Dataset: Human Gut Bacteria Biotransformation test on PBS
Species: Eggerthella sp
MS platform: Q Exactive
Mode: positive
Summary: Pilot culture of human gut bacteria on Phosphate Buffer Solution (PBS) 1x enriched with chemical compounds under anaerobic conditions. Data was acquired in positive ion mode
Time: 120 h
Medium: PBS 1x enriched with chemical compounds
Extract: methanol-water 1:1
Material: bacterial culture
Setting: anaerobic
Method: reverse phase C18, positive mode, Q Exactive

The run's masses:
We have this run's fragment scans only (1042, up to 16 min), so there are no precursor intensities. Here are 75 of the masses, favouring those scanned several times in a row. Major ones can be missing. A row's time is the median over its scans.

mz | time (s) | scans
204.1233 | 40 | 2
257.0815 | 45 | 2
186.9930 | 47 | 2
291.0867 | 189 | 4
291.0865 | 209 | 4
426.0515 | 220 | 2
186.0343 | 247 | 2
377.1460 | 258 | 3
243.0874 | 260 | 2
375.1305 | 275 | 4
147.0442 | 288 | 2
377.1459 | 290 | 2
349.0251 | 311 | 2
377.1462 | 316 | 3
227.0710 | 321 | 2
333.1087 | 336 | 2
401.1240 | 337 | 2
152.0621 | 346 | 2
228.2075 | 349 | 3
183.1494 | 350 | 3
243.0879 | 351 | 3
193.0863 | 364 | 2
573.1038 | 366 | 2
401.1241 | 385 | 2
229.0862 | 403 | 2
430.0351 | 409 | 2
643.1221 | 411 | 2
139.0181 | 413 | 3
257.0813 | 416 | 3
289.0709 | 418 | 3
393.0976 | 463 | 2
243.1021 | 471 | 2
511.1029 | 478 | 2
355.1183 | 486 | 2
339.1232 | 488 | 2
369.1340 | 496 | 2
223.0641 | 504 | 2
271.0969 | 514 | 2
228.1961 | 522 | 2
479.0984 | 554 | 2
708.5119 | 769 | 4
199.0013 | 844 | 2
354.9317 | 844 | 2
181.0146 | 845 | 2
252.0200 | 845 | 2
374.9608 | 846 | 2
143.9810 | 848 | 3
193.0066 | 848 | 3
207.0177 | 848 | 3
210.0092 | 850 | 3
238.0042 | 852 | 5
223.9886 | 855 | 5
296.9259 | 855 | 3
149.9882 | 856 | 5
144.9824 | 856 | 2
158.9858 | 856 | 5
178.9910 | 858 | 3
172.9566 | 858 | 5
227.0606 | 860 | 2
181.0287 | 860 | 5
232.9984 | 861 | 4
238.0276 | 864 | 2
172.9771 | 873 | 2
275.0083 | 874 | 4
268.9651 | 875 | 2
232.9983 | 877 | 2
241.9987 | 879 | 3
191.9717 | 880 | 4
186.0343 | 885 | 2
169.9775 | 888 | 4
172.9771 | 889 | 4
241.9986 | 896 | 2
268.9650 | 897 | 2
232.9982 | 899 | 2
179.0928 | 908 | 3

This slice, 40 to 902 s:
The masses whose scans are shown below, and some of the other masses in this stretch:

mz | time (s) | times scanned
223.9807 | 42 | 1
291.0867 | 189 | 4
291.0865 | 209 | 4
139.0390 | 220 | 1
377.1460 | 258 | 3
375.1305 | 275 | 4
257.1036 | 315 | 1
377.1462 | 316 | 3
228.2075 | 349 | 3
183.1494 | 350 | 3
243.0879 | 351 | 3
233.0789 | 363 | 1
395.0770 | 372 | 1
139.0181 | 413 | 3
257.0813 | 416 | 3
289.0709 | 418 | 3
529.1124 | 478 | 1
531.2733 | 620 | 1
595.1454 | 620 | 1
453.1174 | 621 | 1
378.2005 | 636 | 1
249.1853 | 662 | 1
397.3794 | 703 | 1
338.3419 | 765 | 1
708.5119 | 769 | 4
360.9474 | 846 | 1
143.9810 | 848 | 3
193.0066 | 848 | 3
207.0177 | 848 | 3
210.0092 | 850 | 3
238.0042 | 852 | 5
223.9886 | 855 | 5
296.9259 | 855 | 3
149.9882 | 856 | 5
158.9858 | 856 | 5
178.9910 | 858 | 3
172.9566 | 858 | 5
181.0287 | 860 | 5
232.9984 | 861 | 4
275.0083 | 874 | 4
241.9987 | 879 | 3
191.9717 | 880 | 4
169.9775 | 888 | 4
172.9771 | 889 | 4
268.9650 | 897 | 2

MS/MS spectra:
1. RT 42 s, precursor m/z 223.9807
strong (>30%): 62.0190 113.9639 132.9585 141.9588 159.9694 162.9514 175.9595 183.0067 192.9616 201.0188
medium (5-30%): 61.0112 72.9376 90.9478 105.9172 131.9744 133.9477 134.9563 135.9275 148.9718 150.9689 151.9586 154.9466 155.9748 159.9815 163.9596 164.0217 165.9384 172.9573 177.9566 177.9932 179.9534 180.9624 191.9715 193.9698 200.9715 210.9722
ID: Likely inorganic or metal-containing ion.

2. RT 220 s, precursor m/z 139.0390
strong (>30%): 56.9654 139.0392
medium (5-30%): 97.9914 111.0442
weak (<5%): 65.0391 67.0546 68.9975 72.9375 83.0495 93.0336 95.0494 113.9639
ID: C7H7O3+; most likely C7H6O3 as [M+H]+. No structure assigned.

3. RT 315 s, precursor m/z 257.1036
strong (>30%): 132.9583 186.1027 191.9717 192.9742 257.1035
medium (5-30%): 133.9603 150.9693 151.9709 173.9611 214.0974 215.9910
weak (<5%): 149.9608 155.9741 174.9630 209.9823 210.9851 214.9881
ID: The ion is C13H13N4O2+. Much of the strong signal is not assigned to this ion.

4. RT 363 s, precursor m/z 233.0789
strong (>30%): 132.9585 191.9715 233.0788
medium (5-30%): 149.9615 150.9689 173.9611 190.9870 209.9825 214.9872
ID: Likely inorganic or metal-containing ion.

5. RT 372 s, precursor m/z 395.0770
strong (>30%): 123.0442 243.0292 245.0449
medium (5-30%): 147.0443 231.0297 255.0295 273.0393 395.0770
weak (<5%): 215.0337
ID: The ion is C21H15O8+.
Peak formulas, by exact mass:
123.0442 = C7H7O2+
147.0443 = C9H7O2+
215.0337 = C12H7O4+
231.0297 = C12H7O5+
243.0292 = C13H7O5+
245.0449 = C13H9O5+
273.0393 = C14H9O6+
395.0770 = C21H15O8+ precursor

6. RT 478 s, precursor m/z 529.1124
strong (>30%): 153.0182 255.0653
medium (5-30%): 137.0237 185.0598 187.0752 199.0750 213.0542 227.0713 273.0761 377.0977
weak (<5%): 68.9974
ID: Tentative composition C29H21O10+. This ion alone may not settle the call.
Peak formulas, by exact mass:
68.9974 = C3HO2+
137.0237 = C7H5O3+
153.0182 = C7H5O4+
185.0598 = C12H9O2+
187.0752 = C12H11O2+
199.0750 = C13H11O2+
213.0542 = C13H9O3+
227.0713 = C14H11O3+
255.0653 = C15H11O4+
273.0761 = C15H13O5+

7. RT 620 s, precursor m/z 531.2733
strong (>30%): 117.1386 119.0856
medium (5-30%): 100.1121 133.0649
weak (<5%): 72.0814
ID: No confident match or formula.

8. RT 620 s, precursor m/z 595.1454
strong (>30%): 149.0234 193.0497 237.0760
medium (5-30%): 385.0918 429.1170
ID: Tentatively O=C(O)c1ccc(C(=O)OCCOC(=O)c2ccc(C(=O)OCCOC(=O)c3ccc(C(=O)OCCO)cc3)cc2)cc1 (C30H26O13, [M+H]+).
Candidates for C30H26O13 [M+H]+, with the chance of each:
O=C(O)c1ccc(C(=O)OCCOC(=O)c2ccc(C(=O)OCCOC(=O)c3ccc(C(=O)OCCO)cc3)cc2)cc1, p=0.58
not listed, p=0.42
Peak formulas, by exact mass:
149.0234 = C8H5O3+
193.0497 = C10H9O4+
237.0760 = C12H13O5+
385.0918 = C20H17O8+

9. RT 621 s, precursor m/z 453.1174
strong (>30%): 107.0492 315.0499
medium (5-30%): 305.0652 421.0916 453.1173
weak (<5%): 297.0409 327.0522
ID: Candidate ion formulas, none certain: C18H22N4O8P+ 0.24.

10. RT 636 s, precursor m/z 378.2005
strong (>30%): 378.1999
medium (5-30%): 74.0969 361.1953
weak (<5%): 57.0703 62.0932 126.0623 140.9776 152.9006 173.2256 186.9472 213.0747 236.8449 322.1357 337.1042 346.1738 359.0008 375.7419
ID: Mass differences fit CH4O to 346.1738.

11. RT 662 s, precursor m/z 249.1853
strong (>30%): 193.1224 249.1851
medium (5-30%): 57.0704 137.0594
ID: Likely 3',5'-Bis(tert-butyl)-4'-hydroxyacetophenone, CC(=O)c1cc(C(C)(C)C)c(O)c(C(C)(C)C)c1 (C16H24O2, [M+H]+).
Candidates for C16H24O2 [M+H]+, with the chance of each:
3',5'-Bis(tert-butyl)-4'-hydroxyacetophenone, CC(=O)c1cc(C(C)(C)C)c(O)c(C(C)(C)C)c1, p=0.76
1-(3,5-ditert-butyl-2-hydroxyphenyl)ethanone, CC(=O)c1cc(C(C)(C)C)cc(C(C)(C)C)c1O, p=0.03
7-tert-butyl-2,2,8-trimethyl-3,4-dihydrochromen-6-ol, Cc1c2c(cc(O)c1C(C)(C)C)CCC(C)(C)O2, p=0.03
not listed, p=0.18
Peak formulas, by exact mass:
57.0704 = C4H9+ (piece *C(C)(C)C)
137.0594 = C8H9O2+
193.1224 = C12H17O2+ (piece *c1cc(C(C)=O)cc(C(C)(C)C)c1O)
249.1851 = C16H25O2+ precursor

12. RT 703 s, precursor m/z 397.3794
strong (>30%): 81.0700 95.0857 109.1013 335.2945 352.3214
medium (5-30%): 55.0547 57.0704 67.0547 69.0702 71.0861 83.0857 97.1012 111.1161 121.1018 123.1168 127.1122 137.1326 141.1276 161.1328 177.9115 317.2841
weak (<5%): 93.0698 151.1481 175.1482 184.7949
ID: Mass differences fit C2H7N to 352.3214. Candidate ion formulas, none certain: C24H49N2O2+ 0.48.

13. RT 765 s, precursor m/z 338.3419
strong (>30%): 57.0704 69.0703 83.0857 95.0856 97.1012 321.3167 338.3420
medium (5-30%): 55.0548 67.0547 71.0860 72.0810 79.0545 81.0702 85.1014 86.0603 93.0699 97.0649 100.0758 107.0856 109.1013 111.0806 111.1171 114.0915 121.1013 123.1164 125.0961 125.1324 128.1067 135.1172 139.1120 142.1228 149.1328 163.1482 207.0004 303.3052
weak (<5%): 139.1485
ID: C22H44NO+; most likely C22H43NO as [M+H]+. No structure assigned. Class: Fatty Acyls.
Peak formulas, by exact mass:
55.0548 = C4H7+
57.0704 = C4H9+
67.0547 = C5H7+
69.0703 = C5H9+
71.0860 = C5H11+
72.0810 = C4H10N+
79.0545 = C6H7+
81.0702 = C6H9+
83.0857 = C6H11+
85.1014 = C6H13+
86.0603 = C4H8NO+
93.0699 = C7H9+
95.0856 = C7H11+
97.0649 = C6H9O+
97.1012 = C7H13+
100.0758 = C5H10NO+
107.0856 = C8H11+
109.1013 = C8H13+
111.0806 = C7H11O+
111.1171 = C8H15+
114.0915 = C6H12NO+
121.1013 = C9H13+
123.1164 = C9H15+
125.0961 = C8H13O+
125.1324 = C9H17+
128.1067 = C7H14NO+
135.1172 = C10H15+
139.1120 = C9H15O+
139.1485 = C10H19+
142.1228 = C8H16NO+
149.1328 = C11H17+
163.1482 = C12H19+
303.3052 = C22H39+ (loss of H2O + NH3)
338.3420 = C22H44NO+ precursor

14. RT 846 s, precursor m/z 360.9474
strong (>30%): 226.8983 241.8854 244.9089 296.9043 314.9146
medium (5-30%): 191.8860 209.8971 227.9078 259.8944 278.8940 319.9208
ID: Likely inorganic or metal-containing ion.

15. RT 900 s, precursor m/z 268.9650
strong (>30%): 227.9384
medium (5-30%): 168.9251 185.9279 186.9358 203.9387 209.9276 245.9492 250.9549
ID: Likely inorganic or metal-containing ion.

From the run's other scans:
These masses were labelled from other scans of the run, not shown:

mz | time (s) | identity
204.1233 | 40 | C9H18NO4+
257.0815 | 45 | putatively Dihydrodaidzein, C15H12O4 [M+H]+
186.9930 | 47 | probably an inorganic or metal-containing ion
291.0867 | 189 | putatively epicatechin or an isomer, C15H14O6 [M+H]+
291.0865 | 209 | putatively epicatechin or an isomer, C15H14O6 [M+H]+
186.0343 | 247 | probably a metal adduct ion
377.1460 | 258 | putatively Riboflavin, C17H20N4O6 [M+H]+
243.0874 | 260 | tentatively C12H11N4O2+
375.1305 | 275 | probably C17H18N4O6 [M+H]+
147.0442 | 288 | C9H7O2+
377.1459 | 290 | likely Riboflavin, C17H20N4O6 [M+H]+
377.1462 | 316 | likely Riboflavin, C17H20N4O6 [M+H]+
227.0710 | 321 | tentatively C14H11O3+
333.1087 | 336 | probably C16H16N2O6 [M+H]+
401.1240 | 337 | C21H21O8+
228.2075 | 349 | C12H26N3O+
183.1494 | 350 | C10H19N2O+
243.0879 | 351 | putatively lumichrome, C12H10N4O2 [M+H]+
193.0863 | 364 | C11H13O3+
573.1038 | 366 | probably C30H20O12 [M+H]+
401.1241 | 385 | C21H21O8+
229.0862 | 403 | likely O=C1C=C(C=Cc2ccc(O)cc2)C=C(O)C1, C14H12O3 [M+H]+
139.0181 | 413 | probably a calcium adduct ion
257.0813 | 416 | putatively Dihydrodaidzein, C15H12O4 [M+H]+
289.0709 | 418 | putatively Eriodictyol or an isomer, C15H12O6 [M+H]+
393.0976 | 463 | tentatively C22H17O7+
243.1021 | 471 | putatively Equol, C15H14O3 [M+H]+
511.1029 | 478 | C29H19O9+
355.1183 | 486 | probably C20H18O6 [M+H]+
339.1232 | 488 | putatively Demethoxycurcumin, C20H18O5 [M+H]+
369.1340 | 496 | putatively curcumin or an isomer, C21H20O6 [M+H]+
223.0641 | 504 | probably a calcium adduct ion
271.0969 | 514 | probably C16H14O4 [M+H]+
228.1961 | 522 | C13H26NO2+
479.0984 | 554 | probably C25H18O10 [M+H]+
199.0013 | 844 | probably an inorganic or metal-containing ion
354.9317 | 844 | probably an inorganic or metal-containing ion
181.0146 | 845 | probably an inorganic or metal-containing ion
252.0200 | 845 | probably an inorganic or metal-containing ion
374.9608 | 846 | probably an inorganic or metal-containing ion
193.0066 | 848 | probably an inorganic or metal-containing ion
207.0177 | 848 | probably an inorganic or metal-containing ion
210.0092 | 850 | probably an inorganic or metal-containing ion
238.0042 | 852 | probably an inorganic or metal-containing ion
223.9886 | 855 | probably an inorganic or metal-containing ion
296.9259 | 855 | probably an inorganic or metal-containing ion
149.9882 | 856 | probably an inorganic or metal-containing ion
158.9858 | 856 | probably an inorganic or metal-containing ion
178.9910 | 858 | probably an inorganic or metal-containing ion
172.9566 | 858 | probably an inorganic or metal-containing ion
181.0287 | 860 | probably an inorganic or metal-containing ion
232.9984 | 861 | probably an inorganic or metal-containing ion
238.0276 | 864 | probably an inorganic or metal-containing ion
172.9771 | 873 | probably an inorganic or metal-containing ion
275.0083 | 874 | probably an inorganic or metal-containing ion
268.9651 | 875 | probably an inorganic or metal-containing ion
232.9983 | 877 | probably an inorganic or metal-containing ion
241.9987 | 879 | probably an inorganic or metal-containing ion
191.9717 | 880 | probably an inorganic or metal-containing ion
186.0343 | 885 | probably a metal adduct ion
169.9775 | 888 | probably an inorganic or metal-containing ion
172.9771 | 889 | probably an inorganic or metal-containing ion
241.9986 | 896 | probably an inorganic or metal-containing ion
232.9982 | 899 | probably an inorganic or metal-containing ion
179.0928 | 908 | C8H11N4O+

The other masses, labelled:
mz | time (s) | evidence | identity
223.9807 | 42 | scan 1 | probably an inorganic or metal-containing ion
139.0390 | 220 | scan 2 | probably C7H6O3 [M+H]+
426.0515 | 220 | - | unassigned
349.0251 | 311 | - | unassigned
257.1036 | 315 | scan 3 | probably C13H13N4O2+ (the spectrum may be mixed)
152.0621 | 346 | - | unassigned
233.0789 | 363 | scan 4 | probably an inorganic or metal-containing ion
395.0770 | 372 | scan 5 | C21H15O8+
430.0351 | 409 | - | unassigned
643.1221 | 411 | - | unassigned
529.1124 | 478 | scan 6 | tentatively C29H21O10+
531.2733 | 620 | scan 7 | unassigned
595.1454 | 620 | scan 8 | tentatively O=C(O)c1ccc(C(=O)OCCOC(=O)c2ccc(C(=O)OCCOC(=O)c3ccc(C(=O)OCCO)cc3)cc2)cc1, C30H26O13 [M+H]+, usually a lab contaminant
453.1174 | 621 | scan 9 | unassigned
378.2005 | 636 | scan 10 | unassigned
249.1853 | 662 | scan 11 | likely 3',5'-Bis(tert-butyl)-4'-hydroxyacetophenone, C16H24O2 [M+H]+, usually a lab contaminant
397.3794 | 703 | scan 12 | unassigned
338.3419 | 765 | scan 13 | probably C22H43NO [M+H]+
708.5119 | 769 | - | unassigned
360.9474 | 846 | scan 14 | probably an inorganic or metal-containing ion
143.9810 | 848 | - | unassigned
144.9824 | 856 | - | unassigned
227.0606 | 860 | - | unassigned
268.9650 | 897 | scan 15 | probably an inorganic or metal-containing ion